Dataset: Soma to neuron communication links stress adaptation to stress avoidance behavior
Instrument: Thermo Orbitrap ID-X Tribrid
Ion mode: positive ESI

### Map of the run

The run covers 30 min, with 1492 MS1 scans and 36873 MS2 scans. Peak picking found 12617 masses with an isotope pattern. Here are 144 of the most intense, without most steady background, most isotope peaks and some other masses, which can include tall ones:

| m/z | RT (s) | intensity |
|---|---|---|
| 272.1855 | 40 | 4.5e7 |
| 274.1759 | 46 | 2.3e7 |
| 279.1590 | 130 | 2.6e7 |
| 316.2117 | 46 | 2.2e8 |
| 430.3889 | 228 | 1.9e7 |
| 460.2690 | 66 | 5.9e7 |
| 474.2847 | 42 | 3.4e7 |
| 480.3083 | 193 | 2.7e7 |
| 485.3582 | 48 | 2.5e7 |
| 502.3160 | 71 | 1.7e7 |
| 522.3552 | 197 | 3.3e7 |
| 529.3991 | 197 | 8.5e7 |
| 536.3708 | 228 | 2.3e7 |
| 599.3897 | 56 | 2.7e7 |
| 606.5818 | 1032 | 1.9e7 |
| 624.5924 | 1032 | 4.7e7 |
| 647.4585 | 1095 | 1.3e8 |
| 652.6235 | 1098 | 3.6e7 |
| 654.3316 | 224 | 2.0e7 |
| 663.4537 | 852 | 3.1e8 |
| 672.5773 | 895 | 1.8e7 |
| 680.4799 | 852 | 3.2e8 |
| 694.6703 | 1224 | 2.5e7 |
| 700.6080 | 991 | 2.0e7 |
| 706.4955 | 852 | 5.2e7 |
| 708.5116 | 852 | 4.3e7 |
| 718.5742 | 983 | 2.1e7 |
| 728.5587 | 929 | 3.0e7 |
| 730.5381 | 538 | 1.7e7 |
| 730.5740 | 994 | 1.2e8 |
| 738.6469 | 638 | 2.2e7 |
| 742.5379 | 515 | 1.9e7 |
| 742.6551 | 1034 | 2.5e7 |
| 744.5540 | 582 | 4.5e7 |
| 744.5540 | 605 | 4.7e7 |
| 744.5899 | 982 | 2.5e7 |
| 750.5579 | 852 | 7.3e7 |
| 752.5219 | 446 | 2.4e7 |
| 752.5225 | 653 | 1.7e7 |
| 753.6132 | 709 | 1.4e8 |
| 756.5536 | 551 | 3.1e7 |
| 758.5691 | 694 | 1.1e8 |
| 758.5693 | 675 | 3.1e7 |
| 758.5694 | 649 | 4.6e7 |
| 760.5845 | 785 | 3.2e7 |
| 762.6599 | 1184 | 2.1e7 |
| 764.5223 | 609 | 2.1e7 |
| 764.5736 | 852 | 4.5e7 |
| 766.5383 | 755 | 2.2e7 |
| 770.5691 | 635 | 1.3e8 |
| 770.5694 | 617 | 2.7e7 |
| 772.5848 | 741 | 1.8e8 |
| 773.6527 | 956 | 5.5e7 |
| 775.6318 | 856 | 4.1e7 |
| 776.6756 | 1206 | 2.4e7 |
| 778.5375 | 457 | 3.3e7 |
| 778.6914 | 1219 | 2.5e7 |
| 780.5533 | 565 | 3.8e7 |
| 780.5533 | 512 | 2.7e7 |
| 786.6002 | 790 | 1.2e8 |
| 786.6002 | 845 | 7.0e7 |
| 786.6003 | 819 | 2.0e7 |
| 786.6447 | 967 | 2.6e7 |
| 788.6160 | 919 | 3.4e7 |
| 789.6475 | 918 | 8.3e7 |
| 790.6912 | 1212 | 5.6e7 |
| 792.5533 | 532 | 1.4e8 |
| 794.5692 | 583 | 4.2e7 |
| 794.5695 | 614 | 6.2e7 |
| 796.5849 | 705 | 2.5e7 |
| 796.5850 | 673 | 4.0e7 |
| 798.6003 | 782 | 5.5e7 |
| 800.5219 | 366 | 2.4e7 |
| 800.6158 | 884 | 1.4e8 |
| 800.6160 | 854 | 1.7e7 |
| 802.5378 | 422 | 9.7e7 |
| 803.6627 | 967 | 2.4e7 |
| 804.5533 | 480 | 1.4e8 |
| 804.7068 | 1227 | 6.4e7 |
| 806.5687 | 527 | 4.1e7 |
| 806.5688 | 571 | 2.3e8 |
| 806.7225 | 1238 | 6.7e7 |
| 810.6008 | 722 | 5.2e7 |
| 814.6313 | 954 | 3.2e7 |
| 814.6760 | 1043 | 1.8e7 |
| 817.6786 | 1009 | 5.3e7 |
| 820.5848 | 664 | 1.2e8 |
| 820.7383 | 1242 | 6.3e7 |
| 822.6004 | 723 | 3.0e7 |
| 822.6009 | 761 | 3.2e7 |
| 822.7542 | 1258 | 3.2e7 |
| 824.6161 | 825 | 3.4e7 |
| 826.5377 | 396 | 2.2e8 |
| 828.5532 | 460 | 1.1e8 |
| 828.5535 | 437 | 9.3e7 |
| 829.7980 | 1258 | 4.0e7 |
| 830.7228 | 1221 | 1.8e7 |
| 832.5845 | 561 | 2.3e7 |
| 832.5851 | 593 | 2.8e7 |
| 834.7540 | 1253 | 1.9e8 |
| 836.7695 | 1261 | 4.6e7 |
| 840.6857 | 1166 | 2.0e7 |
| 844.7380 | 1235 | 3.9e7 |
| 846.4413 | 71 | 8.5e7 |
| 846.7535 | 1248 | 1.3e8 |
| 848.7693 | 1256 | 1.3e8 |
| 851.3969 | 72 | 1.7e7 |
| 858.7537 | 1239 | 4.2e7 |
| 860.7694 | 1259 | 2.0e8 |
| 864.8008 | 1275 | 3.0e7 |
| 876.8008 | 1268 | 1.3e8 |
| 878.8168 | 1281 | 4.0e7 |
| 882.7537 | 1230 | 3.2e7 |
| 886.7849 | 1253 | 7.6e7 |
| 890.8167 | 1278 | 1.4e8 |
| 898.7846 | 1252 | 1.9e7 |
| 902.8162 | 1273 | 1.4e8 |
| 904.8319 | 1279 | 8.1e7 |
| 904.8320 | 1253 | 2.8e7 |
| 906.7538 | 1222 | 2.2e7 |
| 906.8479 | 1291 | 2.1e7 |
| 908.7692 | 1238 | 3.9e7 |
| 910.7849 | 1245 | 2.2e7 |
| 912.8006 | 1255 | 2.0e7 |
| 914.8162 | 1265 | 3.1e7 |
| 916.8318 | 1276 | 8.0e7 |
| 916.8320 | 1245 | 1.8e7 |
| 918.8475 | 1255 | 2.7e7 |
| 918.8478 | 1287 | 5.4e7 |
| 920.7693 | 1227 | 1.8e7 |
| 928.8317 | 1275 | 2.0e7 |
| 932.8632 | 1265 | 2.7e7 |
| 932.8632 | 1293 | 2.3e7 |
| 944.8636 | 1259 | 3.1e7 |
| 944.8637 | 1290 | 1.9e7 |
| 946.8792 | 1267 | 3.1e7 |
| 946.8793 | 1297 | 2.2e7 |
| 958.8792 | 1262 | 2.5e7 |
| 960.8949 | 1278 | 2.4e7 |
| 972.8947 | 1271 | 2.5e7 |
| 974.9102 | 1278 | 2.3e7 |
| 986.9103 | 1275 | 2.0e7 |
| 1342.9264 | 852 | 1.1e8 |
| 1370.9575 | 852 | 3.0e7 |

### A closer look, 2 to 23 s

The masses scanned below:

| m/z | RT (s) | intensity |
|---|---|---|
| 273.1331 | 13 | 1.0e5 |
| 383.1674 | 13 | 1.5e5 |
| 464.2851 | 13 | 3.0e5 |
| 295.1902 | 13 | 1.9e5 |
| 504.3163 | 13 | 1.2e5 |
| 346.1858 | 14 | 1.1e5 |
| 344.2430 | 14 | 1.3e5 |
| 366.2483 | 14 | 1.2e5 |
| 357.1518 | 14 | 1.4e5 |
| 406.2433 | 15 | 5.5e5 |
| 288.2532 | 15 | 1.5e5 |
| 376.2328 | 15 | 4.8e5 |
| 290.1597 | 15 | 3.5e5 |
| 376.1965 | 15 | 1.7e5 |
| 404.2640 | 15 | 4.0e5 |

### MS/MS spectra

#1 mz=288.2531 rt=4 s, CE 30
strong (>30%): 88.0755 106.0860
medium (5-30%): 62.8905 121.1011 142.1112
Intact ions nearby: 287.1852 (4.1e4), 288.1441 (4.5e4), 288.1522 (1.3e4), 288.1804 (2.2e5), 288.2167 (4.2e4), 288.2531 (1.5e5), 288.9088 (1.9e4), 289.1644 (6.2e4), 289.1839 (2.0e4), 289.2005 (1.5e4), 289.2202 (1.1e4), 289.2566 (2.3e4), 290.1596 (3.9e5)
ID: [M+H]+ of C16H33NO3; a weak lead is Lauryl diethanolamide, CCCCCCCCCCCC(=O)N(CCO)CCO or something close to it. Likely class: Fatty Acyls. The spectrum may be mixed.
Annotated peaks: 88.0755 C4H10NO+; 106.0860 C4H12NO2+; 121.1011 C9H13+

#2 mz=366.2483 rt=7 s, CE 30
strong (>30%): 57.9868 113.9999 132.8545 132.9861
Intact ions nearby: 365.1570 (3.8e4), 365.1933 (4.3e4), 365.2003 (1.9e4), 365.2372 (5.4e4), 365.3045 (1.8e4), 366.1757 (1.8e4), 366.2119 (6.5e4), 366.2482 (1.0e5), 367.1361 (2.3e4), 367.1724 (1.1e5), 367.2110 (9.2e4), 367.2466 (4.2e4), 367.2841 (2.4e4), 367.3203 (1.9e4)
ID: Ion formula probably C17H36NO7+. This ion alone may not settle the call. Much of the strong signal is not assigned to this ion.

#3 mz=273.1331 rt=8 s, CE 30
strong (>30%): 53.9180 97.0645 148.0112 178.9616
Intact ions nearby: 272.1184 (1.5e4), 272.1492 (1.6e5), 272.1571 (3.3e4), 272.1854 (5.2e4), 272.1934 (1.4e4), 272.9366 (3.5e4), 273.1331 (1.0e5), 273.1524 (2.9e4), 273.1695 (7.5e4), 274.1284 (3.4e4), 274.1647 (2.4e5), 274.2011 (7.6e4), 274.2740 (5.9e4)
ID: Ion formula C13H21O6+; adduct and structure open. This ion alone may not settle the call. Much of the strong signal is not assigned to this ion. The spectrum may be mixed.

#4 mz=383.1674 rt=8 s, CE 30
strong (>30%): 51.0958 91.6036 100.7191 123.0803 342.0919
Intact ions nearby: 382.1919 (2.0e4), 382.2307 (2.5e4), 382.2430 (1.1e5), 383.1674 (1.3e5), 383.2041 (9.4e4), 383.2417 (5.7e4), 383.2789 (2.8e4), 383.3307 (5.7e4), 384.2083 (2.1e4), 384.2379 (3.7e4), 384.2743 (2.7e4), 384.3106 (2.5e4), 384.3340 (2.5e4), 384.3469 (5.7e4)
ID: Ion formula probably C17H28NaO8+. This ion alone may not settle the call. Much of the strong signal is not assigned to this ion. The spectrum may be mixed.

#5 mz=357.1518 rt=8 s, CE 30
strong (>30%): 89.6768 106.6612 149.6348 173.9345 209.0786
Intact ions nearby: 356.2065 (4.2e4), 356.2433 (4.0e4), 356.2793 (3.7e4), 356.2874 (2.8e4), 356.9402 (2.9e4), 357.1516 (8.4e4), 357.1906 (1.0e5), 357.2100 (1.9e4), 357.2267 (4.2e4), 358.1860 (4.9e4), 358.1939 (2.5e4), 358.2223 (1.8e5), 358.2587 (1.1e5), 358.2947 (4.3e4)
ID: Ion formula C15H26NaO8+; adduct and structure open. This ion alone may not settle the call. Much of the strong signal is not assigned to this ion. The spectrum may be mixed.

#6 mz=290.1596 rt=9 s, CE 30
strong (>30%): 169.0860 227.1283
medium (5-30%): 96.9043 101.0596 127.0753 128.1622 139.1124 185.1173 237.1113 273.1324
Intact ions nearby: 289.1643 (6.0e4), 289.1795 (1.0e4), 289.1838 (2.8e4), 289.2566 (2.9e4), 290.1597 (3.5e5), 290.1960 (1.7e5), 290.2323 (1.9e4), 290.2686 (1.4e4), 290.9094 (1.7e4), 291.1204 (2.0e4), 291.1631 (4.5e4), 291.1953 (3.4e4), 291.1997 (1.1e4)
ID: C13H24NO6+; most likely C13H20O6 as [M+NH4]+. No structure assigned.
Annotated peaks: 101.0596 C5H9O2+; 127.0753 C7H11O2+; 139.1124 C9H15O+; 169.0860 C9H13O3+; 185.1173 C10H17O3+; 227.1283 C12H19O4+; 237.1113 C13H17O4+; 273.1324 C13H21O6+

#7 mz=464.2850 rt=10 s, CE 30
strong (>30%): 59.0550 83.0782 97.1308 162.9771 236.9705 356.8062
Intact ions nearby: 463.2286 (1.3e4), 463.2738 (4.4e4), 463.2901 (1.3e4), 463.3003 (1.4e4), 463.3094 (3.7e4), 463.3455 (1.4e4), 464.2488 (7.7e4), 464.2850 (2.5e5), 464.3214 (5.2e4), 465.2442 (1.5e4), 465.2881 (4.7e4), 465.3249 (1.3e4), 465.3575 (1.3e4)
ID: Ion formula probably C22H42NO9+. This ion alone may not settle the call. Much of the strong signal is not assigned to this ion.

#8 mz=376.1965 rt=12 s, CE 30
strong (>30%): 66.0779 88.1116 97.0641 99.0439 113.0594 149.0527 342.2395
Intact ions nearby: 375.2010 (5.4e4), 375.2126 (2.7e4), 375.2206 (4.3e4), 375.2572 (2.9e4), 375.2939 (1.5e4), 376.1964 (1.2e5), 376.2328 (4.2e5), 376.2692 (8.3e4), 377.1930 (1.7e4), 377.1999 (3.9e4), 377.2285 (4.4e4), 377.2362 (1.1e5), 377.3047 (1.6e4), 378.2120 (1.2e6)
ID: Ion formula probably C17H30NO8+. The spectrum may be mixed.
Annotated peaks: 88.1116 C5H14N+; 97.0641 C6H9O+; 99.0439 C5H7O2+; 113.0594 C6H9O2+

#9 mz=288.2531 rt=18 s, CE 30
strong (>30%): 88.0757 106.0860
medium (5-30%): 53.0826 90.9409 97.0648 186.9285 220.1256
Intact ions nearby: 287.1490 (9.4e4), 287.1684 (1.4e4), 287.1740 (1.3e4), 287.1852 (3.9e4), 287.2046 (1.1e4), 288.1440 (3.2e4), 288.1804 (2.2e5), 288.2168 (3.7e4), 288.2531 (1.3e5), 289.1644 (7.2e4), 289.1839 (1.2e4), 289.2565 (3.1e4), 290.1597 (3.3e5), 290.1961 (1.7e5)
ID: [M+H]+ of C16H33NO3; a weak lead is Lauryl diethanolamide, CCCCCCCCCCCC(=O)N(CCO)CCO or something close to it. Likely class: Fatty Acyls. The spectrum may be mixed.
Annotated peaks: 88.0757 C4H10NO+; 97.0648 C6H9O+; 106.0860 C4H12NO2+

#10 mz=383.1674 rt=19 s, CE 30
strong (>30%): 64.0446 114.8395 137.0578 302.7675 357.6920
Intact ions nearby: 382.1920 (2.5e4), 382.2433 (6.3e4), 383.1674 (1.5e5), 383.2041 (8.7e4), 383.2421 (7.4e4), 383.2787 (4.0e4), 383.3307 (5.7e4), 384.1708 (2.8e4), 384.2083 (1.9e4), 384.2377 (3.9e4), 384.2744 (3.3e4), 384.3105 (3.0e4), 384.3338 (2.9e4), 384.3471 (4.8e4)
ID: Ion formula probably C17H28NaO8+. This ion alone may not settle the call. Much of the strong signal is not assigned to this ion. The spectrum may be mixed.

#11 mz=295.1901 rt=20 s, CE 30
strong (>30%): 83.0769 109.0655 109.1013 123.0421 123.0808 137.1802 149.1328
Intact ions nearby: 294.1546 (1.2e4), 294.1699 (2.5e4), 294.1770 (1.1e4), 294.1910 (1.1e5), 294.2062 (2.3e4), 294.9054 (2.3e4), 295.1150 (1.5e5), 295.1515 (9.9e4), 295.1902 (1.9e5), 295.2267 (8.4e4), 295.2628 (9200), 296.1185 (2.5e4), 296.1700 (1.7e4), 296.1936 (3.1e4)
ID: Ion formula probably C17H27O4+. The spectrum may be mixed.
Annotated peaks: 109.0655 C7H9O+; 109.1013 C8H13+; 123.0808 C8H11O+; 149.1328 C11H17+

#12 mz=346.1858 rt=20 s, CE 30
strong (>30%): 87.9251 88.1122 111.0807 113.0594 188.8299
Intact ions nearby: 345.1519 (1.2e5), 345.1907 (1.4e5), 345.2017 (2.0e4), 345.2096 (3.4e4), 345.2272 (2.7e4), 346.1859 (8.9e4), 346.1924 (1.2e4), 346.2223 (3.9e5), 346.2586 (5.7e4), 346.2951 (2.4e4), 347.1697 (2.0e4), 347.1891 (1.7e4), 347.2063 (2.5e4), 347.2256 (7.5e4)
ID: Ion formula probably C16H28NO7+. The spectrum may be mixed.
Annotated peaks: 88.1122 C5H14N+; 111.0807 C7H11O+; 113.0594 C6H9O2+

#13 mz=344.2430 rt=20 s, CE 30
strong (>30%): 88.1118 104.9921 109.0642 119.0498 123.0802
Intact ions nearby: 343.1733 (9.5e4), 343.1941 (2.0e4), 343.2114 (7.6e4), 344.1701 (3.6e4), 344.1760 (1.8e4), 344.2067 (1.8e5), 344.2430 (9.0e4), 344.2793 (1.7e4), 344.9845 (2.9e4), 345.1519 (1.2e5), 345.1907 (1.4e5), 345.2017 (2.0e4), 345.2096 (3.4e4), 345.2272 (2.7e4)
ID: Ion formula probably C18H34NO5+. The spectrum may be mixed.
Annotated peaks: 88.1118 C5H14N+; 109.0642 C7H9O+; 119.0498 C8H7O+; 123.0802 C8H11O+

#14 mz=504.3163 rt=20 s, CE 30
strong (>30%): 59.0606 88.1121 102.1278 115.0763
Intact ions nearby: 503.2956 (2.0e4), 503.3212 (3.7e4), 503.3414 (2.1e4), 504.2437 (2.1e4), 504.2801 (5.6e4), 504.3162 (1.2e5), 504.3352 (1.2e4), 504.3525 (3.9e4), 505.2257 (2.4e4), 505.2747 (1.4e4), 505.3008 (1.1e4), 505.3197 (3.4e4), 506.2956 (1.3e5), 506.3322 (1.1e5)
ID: Ion formula probably C25H46NO9+. The spectrum may be mixed.
Possible structures for C25H45NO9 [M+H]+ (probability): Pederin, C=C1CC(OC)(C(O)C(=O)NC(OC)C2CC(O)C(C)(C)C(CC(COC)OC)O2)OC(C)C1C (38%); other (62%)
Annotated peaks: 88.1121 C5H14N+; 102.1278 C6H16N+

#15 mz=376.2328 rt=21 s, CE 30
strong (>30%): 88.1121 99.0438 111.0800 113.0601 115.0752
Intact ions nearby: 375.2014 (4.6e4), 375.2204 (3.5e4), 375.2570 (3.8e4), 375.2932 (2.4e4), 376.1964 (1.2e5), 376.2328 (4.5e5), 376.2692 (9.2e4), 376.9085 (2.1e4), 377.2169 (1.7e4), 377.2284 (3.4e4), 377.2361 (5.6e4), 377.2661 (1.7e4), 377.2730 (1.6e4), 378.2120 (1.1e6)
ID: Ion formula probably C18H34NO7+.
Annotated peaks: 88.1121 C5H14N+; 99.0438 C5H7O2+; 111.0800 C7H11O+; 113.0601 C6H9O2+; 115.0752 C6H11O2+

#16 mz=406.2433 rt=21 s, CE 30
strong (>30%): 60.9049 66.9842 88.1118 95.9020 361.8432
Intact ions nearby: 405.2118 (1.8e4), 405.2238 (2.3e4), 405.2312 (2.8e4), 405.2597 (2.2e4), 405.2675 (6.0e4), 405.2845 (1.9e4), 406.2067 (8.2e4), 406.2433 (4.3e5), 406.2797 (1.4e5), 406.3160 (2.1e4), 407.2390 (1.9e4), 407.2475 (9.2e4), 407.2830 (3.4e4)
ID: Ion formula probably C19H36NO8+. This scan alone may not settle the call. Much of the strong signal is not assigned to this ion.

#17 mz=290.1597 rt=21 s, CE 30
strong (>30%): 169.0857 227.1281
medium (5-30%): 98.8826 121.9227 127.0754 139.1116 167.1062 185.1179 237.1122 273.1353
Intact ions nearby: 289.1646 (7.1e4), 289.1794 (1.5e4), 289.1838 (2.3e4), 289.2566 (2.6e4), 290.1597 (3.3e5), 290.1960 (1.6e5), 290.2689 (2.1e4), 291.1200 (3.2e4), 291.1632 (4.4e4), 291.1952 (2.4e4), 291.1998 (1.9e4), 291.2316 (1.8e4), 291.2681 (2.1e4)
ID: C13H24NO6+; most likely C13H20O6 as [M+NH4]+. No structure assigned.
Possible structures for C13H20O6 [M+NH4]+ (probability): 6,8-dioxotridecanedioic acid, O=C(O)CCCCC(=O)CC(=O)CCCCC(=O)O (5%); CCC1CC(=O)OC(C)CC(=O)OC(C)CC(=O)O1 (3%); CC(C)(CC(=O)CC(=O)CC(C)(C)C(=O)O)C(=O)O (in silico) (3%); other (89%)
Annotated peaks: 127.0754 C7H11O2+; 139.1116 C9H15O+; 167.1062 C10H15O2+; 169.0857 C9H13O3+; 185.1179 C10H17O3+; 227.1281 C12H19O4+; 237.1122 C13H17O4+

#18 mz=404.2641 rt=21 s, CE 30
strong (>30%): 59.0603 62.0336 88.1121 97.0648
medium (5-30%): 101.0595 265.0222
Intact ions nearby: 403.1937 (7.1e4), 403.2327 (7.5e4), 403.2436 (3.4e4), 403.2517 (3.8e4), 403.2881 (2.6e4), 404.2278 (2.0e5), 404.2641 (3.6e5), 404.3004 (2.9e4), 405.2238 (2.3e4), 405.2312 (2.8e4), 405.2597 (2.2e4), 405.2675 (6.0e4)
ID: Ion formula probably C20H38NO7+. This scan alone may not settle the call.
Annotated peaks: 88.1121 C5H14N+; 97.0648 C6H9O+; 101.0595 C5H9O2+

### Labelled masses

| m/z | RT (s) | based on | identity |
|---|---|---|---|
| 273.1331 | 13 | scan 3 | probably C13H21O6+ (the spectrum may be mixed) |
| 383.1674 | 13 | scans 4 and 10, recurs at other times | tentatively C17H28NaO8+ (the spectrum may be mixed) (perhaps background, or a peak's tail) |
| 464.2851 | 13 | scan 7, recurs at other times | tentatively C22H42NO9+ (the spectrum may be mixed) (perhaps background, or a peak's tail) |
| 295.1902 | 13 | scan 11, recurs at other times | tentatively C17H27O4+ (the spectrum may be mixed) (perhaps background, or a peak's tail) |
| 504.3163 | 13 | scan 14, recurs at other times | tentatively C25H46NO9+ (the spectrum may be mixed) (perhaps background, or a peak's tail) |
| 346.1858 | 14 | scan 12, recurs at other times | tentatively C16H28NO7+ (the spectrum may be mixed) (perhaps background, or a peak's tail) |
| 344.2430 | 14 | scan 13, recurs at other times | tentatively C18H34NO5+ (the spectrum may be mixed) (perhaps background, or a peak's tail) |
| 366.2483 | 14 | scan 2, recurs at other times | tentatively C17H36NO7+ (the spectrum may be mixed) (perhaps background, or a peak's tail) |
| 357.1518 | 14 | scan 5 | probably C15H26NaO8+ (the spectrum may be mixed) |
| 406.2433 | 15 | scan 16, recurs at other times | tentatively C19H36NO8+ (the spectrum may be mixed) (perhaps background, or a peak's tail) |
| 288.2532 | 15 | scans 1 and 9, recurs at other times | tentatively Lauryl diethanolamide or an isomer, C16H33NO3 [M+H]+ (the spectrum may be mixed), usually a lab contaminant (perhaps background, or a peak's tail) |
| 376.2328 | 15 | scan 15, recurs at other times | tentatively C18H34NO7+ (perhaps background, or a peak's tail) |
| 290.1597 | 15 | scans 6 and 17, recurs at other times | probably C13H20O6 [M+NH4]+ (perhaps background, or a peak's tail) |
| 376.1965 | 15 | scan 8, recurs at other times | tentatively C17H30NO8+ (the spectrum may be mixed) (perhaps background, or a peak's tail) |
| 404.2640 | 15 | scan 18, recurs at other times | tentatively C20H38NO7+ (perhaps background, or a peak's tail) |